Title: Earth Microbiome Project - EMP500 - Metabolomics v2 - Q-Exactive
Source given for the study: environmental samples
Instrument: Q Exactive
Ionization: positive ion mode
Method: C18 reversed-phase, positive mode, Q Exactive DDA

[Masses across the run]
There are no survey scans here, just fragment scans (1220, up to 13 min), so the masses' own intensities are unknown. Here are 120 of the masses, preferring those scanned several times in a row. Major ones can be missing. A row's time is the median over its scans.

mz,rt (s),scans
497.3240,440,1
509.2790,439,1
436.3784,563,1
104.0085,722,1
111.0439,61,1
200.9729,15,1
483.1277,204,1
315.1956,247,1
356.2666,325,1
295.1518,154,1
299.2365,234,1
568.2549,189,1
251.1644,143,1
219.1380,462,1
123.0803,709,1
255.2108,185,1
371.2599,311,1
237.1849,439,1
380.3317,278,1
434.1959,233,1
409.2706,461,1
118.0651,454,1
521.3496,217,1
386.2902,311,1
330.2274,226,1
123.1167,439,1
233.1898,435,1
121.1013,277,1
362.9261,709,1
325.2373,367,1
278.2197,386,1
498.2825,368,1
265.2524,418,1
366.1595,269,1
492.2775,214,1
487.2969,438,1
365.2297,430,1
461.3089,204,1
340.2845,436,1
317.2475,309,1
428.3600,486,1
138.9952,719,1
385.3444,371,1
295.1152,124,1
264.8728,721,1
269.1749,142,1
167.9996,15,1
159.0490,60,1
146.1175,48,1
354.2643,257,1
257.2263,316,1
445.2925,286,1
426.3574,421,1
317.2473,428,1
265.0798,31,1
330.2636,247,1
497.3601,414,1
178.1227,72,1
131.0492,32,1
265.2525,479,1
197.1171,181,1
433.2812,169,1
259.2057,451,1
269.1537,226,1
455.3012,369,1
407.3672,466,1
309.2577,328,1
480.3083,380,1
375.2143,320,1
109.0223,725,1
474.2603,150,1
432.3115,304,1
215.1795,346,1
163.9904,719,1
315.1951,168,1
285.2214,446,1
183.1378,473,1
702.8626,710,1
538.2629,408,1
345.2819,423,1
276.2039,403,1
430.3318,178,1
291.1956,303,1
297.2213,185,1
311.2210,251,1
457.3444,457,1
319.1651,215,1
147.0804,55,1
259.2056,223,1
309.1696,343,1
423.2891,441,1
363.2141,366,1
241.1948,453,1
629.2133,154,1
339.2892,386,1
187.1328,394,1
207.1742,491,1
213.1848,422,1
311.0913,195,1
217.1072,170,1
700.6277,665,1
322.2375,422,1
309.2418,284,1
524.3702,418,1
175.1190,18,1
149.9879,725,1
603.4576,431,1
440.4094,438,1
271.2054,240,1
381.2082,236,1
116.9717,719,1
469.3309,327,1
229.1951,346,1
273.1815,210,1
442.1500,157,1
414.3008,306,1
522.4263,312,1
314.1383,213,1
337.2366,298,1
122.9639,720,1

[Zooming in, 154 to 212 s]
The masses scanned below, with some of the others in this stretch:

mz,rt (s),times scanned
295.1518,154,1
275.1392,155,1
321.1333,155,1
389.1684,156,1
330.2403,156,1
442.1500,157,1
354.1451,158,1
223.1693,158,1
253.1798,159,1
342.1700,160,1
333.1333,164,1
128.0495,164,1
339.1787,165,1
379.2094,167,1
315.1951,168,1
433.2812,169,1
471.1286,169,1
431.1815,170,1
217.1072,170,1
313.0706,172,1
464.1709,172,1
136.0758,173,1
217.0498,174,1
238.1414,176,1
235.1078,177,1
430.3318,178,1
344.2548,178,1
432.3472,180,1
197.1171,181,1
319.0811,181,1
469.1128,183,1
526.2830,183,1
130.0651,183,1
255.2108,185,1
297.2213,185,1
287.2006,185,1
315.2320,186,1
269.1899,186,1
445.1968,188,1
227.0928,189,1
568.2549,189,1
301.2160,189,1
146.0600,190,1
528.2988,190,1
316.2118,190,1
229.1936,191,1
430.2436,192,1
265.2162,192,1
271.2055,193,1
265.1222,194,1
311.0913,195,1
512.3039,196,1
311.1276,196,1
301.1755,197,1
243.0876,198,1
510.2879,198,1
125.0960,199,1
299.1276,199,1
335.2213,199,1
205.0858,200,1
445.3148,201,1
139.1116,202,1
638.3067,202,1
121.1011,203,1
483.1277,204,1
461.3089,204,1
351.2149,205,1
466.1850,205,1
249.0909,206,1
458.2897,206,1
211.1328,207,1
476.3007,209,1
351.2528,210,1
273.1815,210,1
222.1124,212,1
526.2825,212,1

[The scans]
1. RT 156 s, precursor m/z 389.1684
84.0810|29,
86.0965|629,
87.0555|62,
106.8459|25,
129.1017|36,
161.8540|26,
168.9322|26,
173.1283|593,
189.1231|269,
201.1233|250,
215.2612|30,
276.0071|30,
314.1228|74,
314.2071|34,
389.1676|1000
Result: Tentative composition C18H26N2NaO6+. This ion alone may not settle the call.
Fragment ions: 84.0810 = C5H10N+; 86.0965 = C5H12N+; 87.0555 = C3H7N2O+; 129.1017 = C6H13N2O+; 173.1283 = C8H17N2O2+; 189.1231 = C8H17N2O3+; 201.1233 = C9H17N2O3+; 314.1228 = C15H19N2NaO4+•; 389.1676 = precursor

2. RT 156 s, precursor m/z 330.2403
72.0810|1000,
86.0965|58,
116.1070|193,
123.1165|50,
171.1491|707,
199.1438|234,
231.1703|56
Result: Ion formula C19H33NNaO2+; adduct and structure open. This ion alone may not settle the call.
Fragment ions: 72.0810 = C4H10N+; 86.0965 = C5H12N+; 116.1070 = C6H14NO+; 123.1165 = C9H15+

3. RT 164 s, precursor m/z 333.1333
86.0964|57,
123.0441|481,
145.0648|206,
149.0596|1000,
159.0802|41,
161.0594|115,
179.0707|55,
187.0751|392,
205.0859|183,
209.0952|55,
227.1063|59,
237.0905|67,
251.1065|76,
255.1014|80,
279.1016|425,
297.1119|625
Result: Ion formula C18H21O6+; adduct and structure open.
Fragment ions: 123.0441 = C7H7O2+; 145.0648 = C10H9O+; 149.0596 = C9H9O2+; 159.0802 = C11H11O+; 161.0594 = C10H9O2+; 179.0707 = C10H11O3+; 187.0751 = C12H11O2+; 205.0859 = C12H13O3+; 209.0952 = C15H13O+; 227.1063 = C15H15O2+; 237.0905 = C16H13O2+; 251.1065 = C17H15O2+; 255.1014 = C16H15O3+ (loss of C2H6O3); 279.1016 = C18H15O3+ (loss of 3 H2O); 297.1119 = C18H17O4+ (loss of 2 H2O)

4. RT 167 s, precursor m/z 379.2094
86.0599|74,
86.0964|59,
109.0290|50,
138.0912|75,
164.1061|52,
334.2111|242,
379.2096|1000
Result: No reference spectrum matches. Formula: undetermined. By mass alone: 138.0912 C8H12NO+, 86.0964 C5H12N+, 86.0599 C4H8NO+. Often a marker: 86.0964 (leucine or isoleucine immonium); isomers are possible.

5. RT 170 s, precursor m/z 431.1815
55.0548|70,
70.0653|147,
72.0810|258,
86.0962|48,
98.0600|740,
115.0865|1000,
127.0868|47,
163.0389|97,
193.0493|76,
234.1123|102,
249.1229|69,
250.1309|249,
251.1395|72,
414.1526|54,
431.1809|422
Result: Tentative composition C22H27N2O7+.
Fragment ions: 55.0548 = C4H7+; 70.0653 = C4H8N+; 72.0810 = C4H10N+; 86.0962 = C5H12N+; 98.0600 = C5H8NO+; 115.0865 = C5H11N2O+; 127.0868 = C6H11N2O+; 163.0389 = C9H7O3+; 193.0493 = C10H9O4+; 234.1123 = C13H16NO3+; 249.1229 = C13H17N2O3+; 250.1309 = C13H18N2O3+•; 251.1395 = C13H19N2O3+; 431.1809 = precursor

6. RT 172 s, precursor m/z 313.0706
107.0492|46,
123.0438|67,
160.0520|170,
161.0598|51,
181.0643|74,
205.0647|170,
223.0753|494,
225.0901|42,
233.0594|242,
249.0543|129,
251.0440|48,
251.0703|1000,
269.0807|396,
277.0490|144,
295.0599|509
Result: C17H12O6, [M+H]+: 4-(3,4-dihydroxyphenyl)-6,7-dihydroxynaphthalene-2-carboxylic acid or an isomer (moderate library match). O=C(O)c1cc(-c2ccc(O)c(O)c2)c2cc(O)c(O)cc2c1.
Fragment ions: 160.0520 = C10H8O2+•; 161.0598 = C10H9O2+; 181.0643 = C13H9O+; 205.0647 = C15H9O+; 223.0753 = C15H11O2+ (loss of C2H2O4); 233.0594 = C16H9O2+ (loss of CH4O4); 249.0543 = C16H9O3+ (loss of CH2O2 + H2O); 251.0703 = C16H11O3+ (loss of CH2O3); 269.0807 = C16H13O4+ (loss of CO2); 277.0490 = C17H9O4+ (loss of 2 H2O); 295.0599 = C17H11O5+ (loss of H2O)

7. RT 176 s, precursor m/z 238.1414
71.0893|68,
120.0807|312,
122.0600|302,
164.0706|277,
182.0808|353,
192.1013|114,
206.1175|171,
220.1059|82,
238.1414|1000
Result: Ion formula C11H21NNaO3+; adduct and structure open. This ion alone may not settle the call.

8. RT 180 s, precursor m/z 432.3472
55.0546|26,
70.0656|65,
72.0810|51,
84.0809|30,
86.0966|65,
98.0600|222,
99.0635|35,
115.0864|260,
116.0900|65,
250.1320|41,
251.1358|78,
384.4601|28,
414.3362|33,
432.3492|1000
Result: Tentative composition C27H46NO3+.

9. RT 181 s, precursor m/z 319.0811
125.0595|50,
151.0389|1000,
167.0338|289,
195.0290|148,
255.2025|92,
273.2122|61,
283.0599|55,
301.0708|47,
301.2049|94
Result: Likely formula C16H14O7 ([M+H]+, ion C16H15O7+).
Fragment ions: 125.0595 = C7H9O2+; 151.0389 = C8H7O3+; 167.0338 = C8H7O4+; 195.0290 = C9H7O5+; 283.0599 = C16H11O5+ (loss of 2 H2O); 301.0708 = C16H13O6+ (loss of H2O)
Candidates for C16H14O7 [M+H]+, with the chance of each: Octoketide 4b, Cc1cc(O)cc2c1C(=O)CC(O)(Cc1cc(=O)cc(O)o1)O2 (10%); none of these (90%)

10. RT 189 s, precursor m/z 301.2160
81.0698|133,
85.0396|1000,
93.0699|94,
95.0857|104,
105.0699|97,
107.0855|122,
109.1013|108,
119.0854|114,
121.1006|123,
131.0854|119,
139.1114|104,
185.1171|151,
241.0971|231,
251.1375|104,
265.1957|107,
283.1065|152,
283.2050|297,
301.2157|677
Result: Ion formula C20H29O2+; adduct and structure open.

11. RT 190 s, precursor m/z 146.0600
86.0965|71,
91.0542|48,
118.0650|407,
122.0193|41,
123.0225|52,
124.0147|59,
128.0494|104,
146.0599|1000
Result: Ion formula C9H8NO+; adduct and structure open. A better scan would help confirm this.
Fragment ions: 91.0542 = C7H7+ (loss of C2HNO); 118.0650 = C8H8N+ (loss of CO); 128.0494 = C9H6N+ (loss of H2O); 146.0599 = precursor

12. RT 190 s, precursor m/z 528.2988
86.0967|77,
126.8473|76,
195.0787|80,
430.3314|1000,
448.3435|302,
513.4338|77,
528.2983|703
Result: Tentative composition C27H46NO7S+.
Fragment ions: 86.0967 = C5H12N+; 430.3314 = C27H44NO3+ (loss of H2O4S); 448.3435 = C27H46NO4+ (loss of SO3); 528.2983 = precursor

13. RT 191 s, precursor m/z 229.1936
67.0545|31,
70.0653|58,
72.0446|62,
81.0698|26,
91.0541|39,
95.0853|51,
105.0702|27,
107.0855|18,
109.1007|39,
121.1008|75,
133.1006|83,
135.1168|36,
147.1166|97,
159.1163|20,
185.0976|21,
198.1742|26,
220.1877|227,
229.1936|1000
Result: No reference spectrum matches. Formula: undetermined. By mass alone: 159.1163 C12H15+, 109.1007 C8H13+, 107.0855 C8H11+, 105.0702 C8H9+, 95.0853 C7H11+, 91.0541 C7H7+, 81.0698 C6H9+, 67.0545 C5H7+. Often a marker: 91.0541 (benzyl or tropylium); isomers are possible.

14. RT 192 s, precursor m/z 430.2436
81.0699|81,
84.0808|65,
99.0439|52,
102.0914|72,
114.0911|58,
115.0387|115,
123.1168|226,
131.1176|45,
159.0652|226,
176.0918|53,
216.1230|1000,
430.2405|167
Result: Likely COC(=O)CCC(=O)OCCN1C(C)(C)CC(OC(=O)CCC(=O)OC)CC1(C)C (C21H35NO8, [M+H]+).
Fragment ions: 81.0699 = C6H9+; 84.0808 = C5H10N+ tetrahydropyridinium (piperidine type); 99.0439 = C5H7O2+; 102.0914 = C5H12NO+; 114.0911 = C6H12NO+; 115.0387 = C5H7O3+; 123.1168 = C9H15+; 159.0652 = C7H11O4+; 176.0918 = C7H14NO4+; 216.1230 = C10H18NO4+; 430.2405 = precursor
Candidates for C21H35NO8 [M+H]+, with the chance of each: COC(=O)CCC(=O)OCCN1C(C)(C)CC(OC(=O)CCC(=O)OC)CC1(C)C (77%); none of these (23%)

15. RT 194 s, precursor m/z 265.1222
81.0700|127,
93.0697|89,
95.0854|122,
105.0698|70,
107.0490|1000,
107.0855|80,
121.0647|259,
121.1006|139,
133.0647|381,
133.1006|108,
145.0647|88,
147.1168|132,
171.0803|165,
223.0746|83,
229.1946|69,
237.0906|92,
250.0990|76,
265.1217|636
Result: Ion formula C18H17O2+; adduct and structure open.
Fragment ions: 81.0700 = C6H9+; 93.0697 = C7H9+; 95.0854 = C7H11+; 105.0698 = C8H9+; 107.0490 = C7H7O+; 107.0855 = C8H11+; 121.0647 = C8H9O+; 133.0647 = C9H9O+; 145.0647 = C10H9O+; 171.0803 = C12H11O+ (loss of C6H6O); 223.0746 = C15H11O2+ (loss of C3H6); 237.0906 = C16H13O2+ (loss of C2H4); 265.1217 = precursor

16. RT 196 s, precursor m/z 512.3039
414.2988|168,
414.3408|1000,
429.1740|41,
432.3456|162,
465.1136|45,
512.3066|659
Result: Ion formula C27H46NO6S+; adduct and structure open. A better scan would help confirm this. Much of the strong signal is not assigned to this ion.

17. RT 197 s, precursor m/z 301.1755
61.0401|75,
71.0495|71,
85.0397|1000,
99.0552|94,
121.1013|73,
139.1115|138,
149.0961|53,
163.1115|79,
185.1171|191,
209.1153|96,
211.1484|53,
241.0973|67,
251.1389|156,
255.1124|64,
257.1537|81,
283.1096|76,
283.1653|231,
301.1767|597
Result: Best formula C14H24N2O5 as [M+H]+; not identified further.
Fragment ions: 71.0495 = C4H7O+; 85.0397 = C3H5N2O+; 99.0552 = C4H7N2O+; 139.1115 = C9H15O+; 149.0961 = C10H13O+; 163.1115 = C11H15O+; 185.1171 = C10H17O3+; 251.1389 = C13H19N2O3+; 283.1653 = C14H23N2O4+ (loss of H2O); 301.1767 = precursor

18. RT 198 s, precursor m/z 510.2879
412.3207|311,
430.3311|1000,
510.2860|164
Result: Tentative composition C27H44NO6S+. Class: Steroids and steroid derivatives.
Fragment ions: 412.3207 = C27H42NO2+ (loss of H2O4S); 430.3311 = C27H44NO3+ (loss of SO3); 510.2860 = precursor

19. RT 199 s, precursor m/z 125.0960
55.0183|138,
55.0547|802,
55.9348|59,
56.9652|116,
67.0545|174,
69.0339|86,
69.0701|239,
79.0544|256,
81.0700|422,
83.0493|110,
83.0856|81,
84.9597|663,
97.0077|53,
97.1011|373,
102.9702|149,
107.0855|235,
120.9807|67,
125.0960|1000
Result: Likely formula C8H12O ([M+H]+, ion C8H13O+).
Fragment ions: 55.0183 = C3H3O+ (loss of C5H10); 55.0547 = C4H7+ (loss of C4H6O); 67.0545 = C5H7+ (loss of C3H6O); 69.0339 = C4H5O+ (loss of C4H8); 69.0701 = C5H9+ (loss of C3H4O); 79.0544 = C6H7+ (loss of C2H6O); 81.0700 = C6H9+ (loss of C2H4O); 83.0493 = C5H7O+ (loss of C3H6); 83.0856 = C6H11+ (loss of C2H2O); 97.1011 = C7H13+ (loss of CO); 107.0855 = C8H11+ (loss of H2O); 125.0960 = precursor

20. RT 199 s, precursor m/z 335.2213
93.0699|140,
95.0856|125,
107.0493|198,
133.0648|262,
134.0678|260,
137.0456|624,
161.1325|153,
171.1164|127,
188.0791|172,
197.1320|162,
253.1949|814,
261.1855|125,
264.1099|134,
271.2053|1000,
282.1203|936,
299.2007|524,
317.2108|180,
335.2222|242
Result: Ion formula C20H31O4+; adduct and structure open. A better scan would help confirm this.
Fragment ions: 93.0699 = C7H9+; 95.0856 = C7H11+; 107.0493 = C7H7O+; 133.0648 = C9H9O+; 161.1325 = C12H17+; 171.1164 = C13H15+; 253.1949 = C19H25+; 261.1855 = C17H25O2+ (loss of C3H6O2); 271.2053 = C19H27O+ (loss of CH2O2 + H2O); 299.2007 = C20H27O2+ (loss of 2 H2O); 317.2108 = C20H29O3+ (loss of H2O); 335.2222 = precursor

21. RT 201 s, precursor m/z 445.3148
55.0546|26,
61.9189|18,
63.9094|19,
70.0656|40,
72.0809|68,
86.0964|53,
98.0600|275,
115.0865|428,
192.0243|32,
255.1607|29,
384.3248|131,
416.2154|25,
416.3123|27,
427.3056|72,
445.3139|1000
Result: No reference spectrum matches. Formula: undetermined. By mass alone: 115.0865 C5H11N2O+, 98.0600 C5H8NO+, 86.0964 C5H12N+, 72.0809 C4H10N+, 70.0656 C4H8N+, 55.0546 C4H7+.

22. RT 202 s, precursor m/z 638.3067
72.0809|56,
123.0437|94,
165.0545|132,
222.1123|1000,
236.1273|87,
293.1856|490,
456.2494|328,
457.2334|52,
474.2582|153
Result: Tentatively O=C(CCc1ccc(O)c(O)c1)NCCCCN(CCCNC(=O)CCc1ccc(O)c(O)c1)C(=O)CCc1ccc(O)c(O)c1 (C34H43N3O9, [M+H]+).
Fragment ions: 72.0809 = C4H10N+; 123.0437 = C7H7O2+; 165.0545 = C9H9O3+; 222.1123 = C12H16NO3+; 236.1273 = C13H18NO3+; 293.1856 = C16H25N2O3+; 456.2494 = C25H34N3O5+; 457.2334 = C25H33N2O6+; 474.2582 = C25H36N3O6+
Candidates for C34H43N3O9 [M+H]+, with the chance of each: O=C(CCc1ccc(O)c(O)c1)NCCCCN(CCCNC(=O)CCc1ccc(O)c(O)c1)C(=O)CCc1ccc(O)c(O)c1 (55%); O=C(CCc1ccc(O)c(O)c1)NCCCNCCCCN(C(=O)CCc1ccc(O)c(O)c1)C(=O)CCc1ccc(O)c(O)c1 (in silico) (3%); none of these (42%)

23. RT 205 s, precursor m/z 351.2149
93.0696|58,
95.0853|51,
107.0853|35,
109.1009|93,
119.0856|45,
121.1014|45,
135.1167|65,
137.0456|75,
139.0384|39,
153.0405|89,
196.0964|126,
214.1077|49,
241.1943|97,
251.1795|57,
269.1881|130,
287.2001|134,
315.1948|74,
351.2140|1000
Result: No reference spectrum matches. Formula: undetermined. Neutral losses: 2 H2O to 315.1948. By mass alone: 137.0456 C5H5N4O+, 119.0856 C9H11+, 109.1009 C8H13+, 107.0853 C8H11+, 95.0853 C7H11+, 93.0696 C7H9+.

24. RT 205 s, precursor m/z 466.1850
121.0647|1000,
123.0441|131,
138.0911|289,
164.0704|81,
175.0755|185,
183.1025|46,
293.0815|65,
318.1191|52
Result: Likely formula C26H27NO7 ([M+H]+, ion C26H28NO7+).
Fragment ions: 121.0647 = C8H9O+; 123.0441 = C7H7O2+; 138.0911 = C8H12NO+; 164.0704 = C9H10NO2+; 175.0755 = C11H11O2+; 183.1025 = C10H15O3+; 293.0815 = C18H13O4+
Candidates for C26H27NO7 [M+H]+, with the chance of each: O=C(NCCc1ccc(O)cc1)C1Cc2cc(O)c(O)cc2C(c2ccc(O)c(O)c2)C1CO (in silico) (13%); none of these (87%)

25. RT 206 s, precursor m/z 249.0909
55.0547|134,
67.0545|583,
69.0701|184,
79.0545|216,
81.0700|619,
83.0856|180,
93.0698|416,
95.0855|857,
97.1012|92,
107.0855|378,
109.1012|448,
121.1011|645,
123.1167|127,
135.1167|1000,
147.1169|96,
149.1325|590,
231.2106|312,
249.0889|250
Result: Ion formula C17H13O2+; adduct and structure open. A better scan would help confirm this.

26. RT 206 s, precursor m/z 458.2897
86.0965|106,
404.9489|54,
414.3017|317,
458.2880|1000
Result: Ion formula C27H40NO5+; adduct and structure open.
Fragment ions: 86.0965 = C5H12N+; 414.3017 = C26H40NO3+ (loss of CO2); 458.2880 = precursor

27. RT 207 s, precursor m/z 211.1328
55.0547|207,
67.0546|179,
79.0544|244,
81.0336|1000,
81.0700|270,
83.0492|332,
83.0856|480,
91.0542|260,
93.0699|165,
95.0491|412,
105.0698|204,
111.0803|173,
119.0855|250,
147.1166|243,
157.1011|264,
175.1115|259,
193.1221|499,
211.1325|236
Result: Level 3: related to the [M+H-H2O]+ ion of Dodecanedioic acid, O=C(O)CCCCCCCCCCC(=O)O, with -H2 (-2.0157 Da). Ion formula C12H19O3+. The link is tentative.
Fragment ions: 55.0547 = C4H7+; 67.0546 = C5H7+; 79.0544 = C6H7+; 81.0336 = C5H5O+; 81.0700 = C6H9+; 83.0492 = C5H7O+; 83.0856 = C6H11+; 91.0542 = C7H7+; 93.0699 = C7H9+; 95.0491 = C6H7O+; 105.0698 = C8H9+; 111.0803 = C7H11O+; 119.0855 = C9H11+ (loss of C3H8O3); 157.1011 = C12H13+ (loss of 3 H2O); 211.1325 = precursor

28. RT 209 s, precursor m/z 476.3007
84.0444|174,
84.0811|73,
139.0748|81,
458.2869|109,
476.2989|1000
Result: Tentative composition C27H42NO6+.
Fragment ions: 84.0444 = C4H6NO+; 84.0811 = C5H10N+; 139.0748 = C8H11O2+; 476.2989 = precursor

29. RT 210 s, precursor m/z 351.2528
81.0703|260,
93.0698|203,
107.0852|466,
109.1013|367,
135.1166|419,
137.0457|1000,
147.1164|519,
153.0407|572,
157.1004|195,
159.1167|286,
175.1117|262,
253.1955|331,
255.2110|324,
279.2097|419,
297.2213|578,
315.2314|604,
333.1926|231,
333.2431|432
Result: Likely formula C21H34O4 ([M+H]+, ion C21H35O4+). Class: Steroids and steroid derivatives.
Fragment ions: 81.0703 = C6H9+; 93.0698 = C7H9+; 107.0852 = C8H11+; 109.1013 = C8H13+; 157.1004 = C12H13+; 159.1167 = C12H15+; 175.1117 = C12H15O+; 253.1955 = C19H25+; 255.2110 = C19H27+; 279.2097 = C21H27+; 297.2213 = C21H29O+ (loss of 3 H2O); 315.2314 = C21H31O2+ (loss of 2 H2O); 333.2431 = C21H33O3+ (loss of H2O)
Candidates for C21H34O4 [M+H]+, with the chance of each: Tetrahydrocorticosterone, CC12CC(O)C3C(CCC4CC(O)CCC43C)C1CCC2C(=O)CO (34%); Pregnanetriolone, CC(O)C1(O)CCC2C3CCC4CC(O)CCC4(C)C3C(=O)CC21C (24%); Tetrahydrodeoxycortisol, CC12CCC(O)CC1CCC1C2CCC2(C)C1CCC2(O)C(=O)CO (4%); none of these (38%)

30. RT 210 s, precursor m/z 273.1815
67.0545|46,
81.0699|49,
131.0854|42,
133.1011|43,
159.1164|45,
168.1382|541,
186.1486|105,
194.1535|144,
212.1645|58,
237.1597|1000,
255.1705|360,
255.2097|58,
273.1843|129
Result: Likely formula C13H24N2O4 ([M+H]+, ion C13H25N2O4+). A better scan would help confirm this.
Fragment ions: 67.0545 = C5H7+; 81.0699 = C6H9+; 131.0854 = C10H11+; 159.1164 = C12H15+; 168.1382 = C10H18NO+; 186.1486 = C10H20NO2+ (loss of C3H5NO2); 194.1535 = C12H20NO+ (loss of CH5NO3); 212.1645 = C12H22NO2+ (loss of CH3NO2); 237.1597 = C13H21N2O2+ (loss of 2 H2O); 255.1705 = C13H23N2O3+ (loss of H2O)

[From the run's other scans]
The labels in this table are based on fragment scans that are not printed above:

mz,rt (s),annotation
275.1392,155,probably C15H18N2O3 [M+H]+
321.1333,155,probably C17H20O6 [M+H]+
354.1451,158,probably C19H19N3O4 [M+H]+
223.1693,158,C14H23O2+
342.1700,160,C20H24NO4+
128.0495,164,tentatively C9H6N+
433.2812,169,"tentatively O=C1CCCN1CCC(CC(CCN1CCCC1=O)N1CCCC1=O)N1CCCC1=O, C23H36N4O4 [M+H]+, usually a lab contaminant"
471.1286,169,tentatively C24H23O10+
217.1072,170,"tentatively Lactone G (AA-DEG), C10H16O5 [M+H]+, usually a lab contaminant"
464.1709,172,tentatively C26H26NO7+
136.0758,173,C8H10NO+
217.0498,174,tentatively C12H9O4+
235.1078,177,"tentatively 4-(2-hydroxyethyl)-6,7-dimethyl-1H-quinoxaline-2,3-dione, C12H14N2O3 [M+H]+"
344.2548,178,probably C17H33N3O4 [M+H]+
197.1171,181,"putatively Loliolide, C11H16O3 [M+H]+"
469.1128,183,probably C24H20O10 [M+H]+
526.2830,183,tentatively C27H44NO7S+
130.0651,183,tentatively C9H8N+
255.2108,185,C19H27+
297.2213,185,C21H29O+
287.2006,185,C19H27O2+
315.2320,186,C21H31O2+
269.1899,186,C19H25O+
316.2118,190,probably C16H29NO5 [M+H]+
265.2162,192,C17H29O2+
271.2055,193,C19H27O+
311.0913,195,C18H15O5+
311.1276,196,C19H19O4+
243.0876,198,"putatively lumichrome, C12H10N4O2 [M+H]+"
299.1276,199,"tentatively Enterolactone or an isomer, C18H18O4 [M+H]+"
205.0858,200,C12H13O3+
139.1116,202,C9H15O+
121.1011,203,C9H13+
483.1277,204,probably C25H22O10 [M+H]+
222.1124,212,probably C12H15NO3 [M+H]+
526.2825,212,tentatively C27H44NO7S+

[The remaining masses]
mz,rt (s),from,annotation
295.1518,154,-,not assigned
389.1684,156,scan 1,tentatively C18H26N2NaO6+
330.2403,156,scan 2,probably C19H33NNaO2+
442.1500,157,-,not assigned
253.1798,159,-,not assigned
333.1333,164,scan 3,C18H21O6+
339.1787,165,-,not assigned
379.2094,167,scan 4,not assigned
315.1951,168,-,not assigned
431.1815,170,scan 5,tentatively C22H27N2O7+
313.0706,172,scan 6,"tentatively 4-(3,4-dihydroxyphenyl)-6,7-dihydroxynaphthalene-2-carboxylic acid or an isomer, C17H12O6 [M+H]+"
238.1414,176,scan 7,probably C11H21NNaO3+
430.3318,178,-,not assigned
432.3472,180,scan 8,tentatively C27H46NO3+
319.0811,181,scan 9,probably C16H14O7 [M+H]+
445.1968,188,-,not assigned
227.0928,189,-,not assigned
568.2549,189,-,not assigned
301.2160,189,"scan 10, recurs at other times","probably C20H29O2+ (perhaps background, or a peak's tail)"
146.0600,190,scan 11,probably C9H8NO+
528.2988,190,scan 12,tentatively C27H46NO7S+
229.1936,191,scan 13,not assigned
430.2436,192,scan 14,"likely COC(=O)CCC(=O)OCCN1C(C)(C)CC(OC(=O)CCC(=O)OC)CC1(C)C, C21H35NO8 [M+H]+, usually a lab contaminant"
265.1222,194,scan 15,C18H17O2+
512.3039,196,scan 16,probably C27H46NO6S+ (the spectrum may be mixed)
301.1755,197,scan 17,probably C14H24N2O5 [M+H]+
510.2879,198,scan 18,tentatively C27H44NO6S+
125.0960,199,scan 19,probably C8H12O [M+H]+
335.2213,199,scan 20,probably C20H31O4+
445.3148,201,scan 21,not assigned
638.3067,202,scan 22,"tentatively O=C(CCc1ccc(O)c(O)c1)NCCCCN(CCCNC(=O)CCc1ccc(O)c(O)c1)C(=O)CCc1ccc(O)c(O)c1, C34H43N3O9 [M+H]+"
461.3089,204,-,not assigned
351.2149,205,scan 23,not assigned
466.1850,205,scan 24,probably C26H27NO7 [M+H]+
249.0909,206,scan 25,probably C17H13O2+
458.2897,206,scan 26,C27H40NO5+
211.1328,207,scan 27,C12H19O3+
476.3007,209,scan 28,tentatively C27H42NO6+
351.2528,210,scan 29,probably C21H34O4 [M+H]+
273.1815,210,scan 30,probably C13H24N2O4 [M+H]+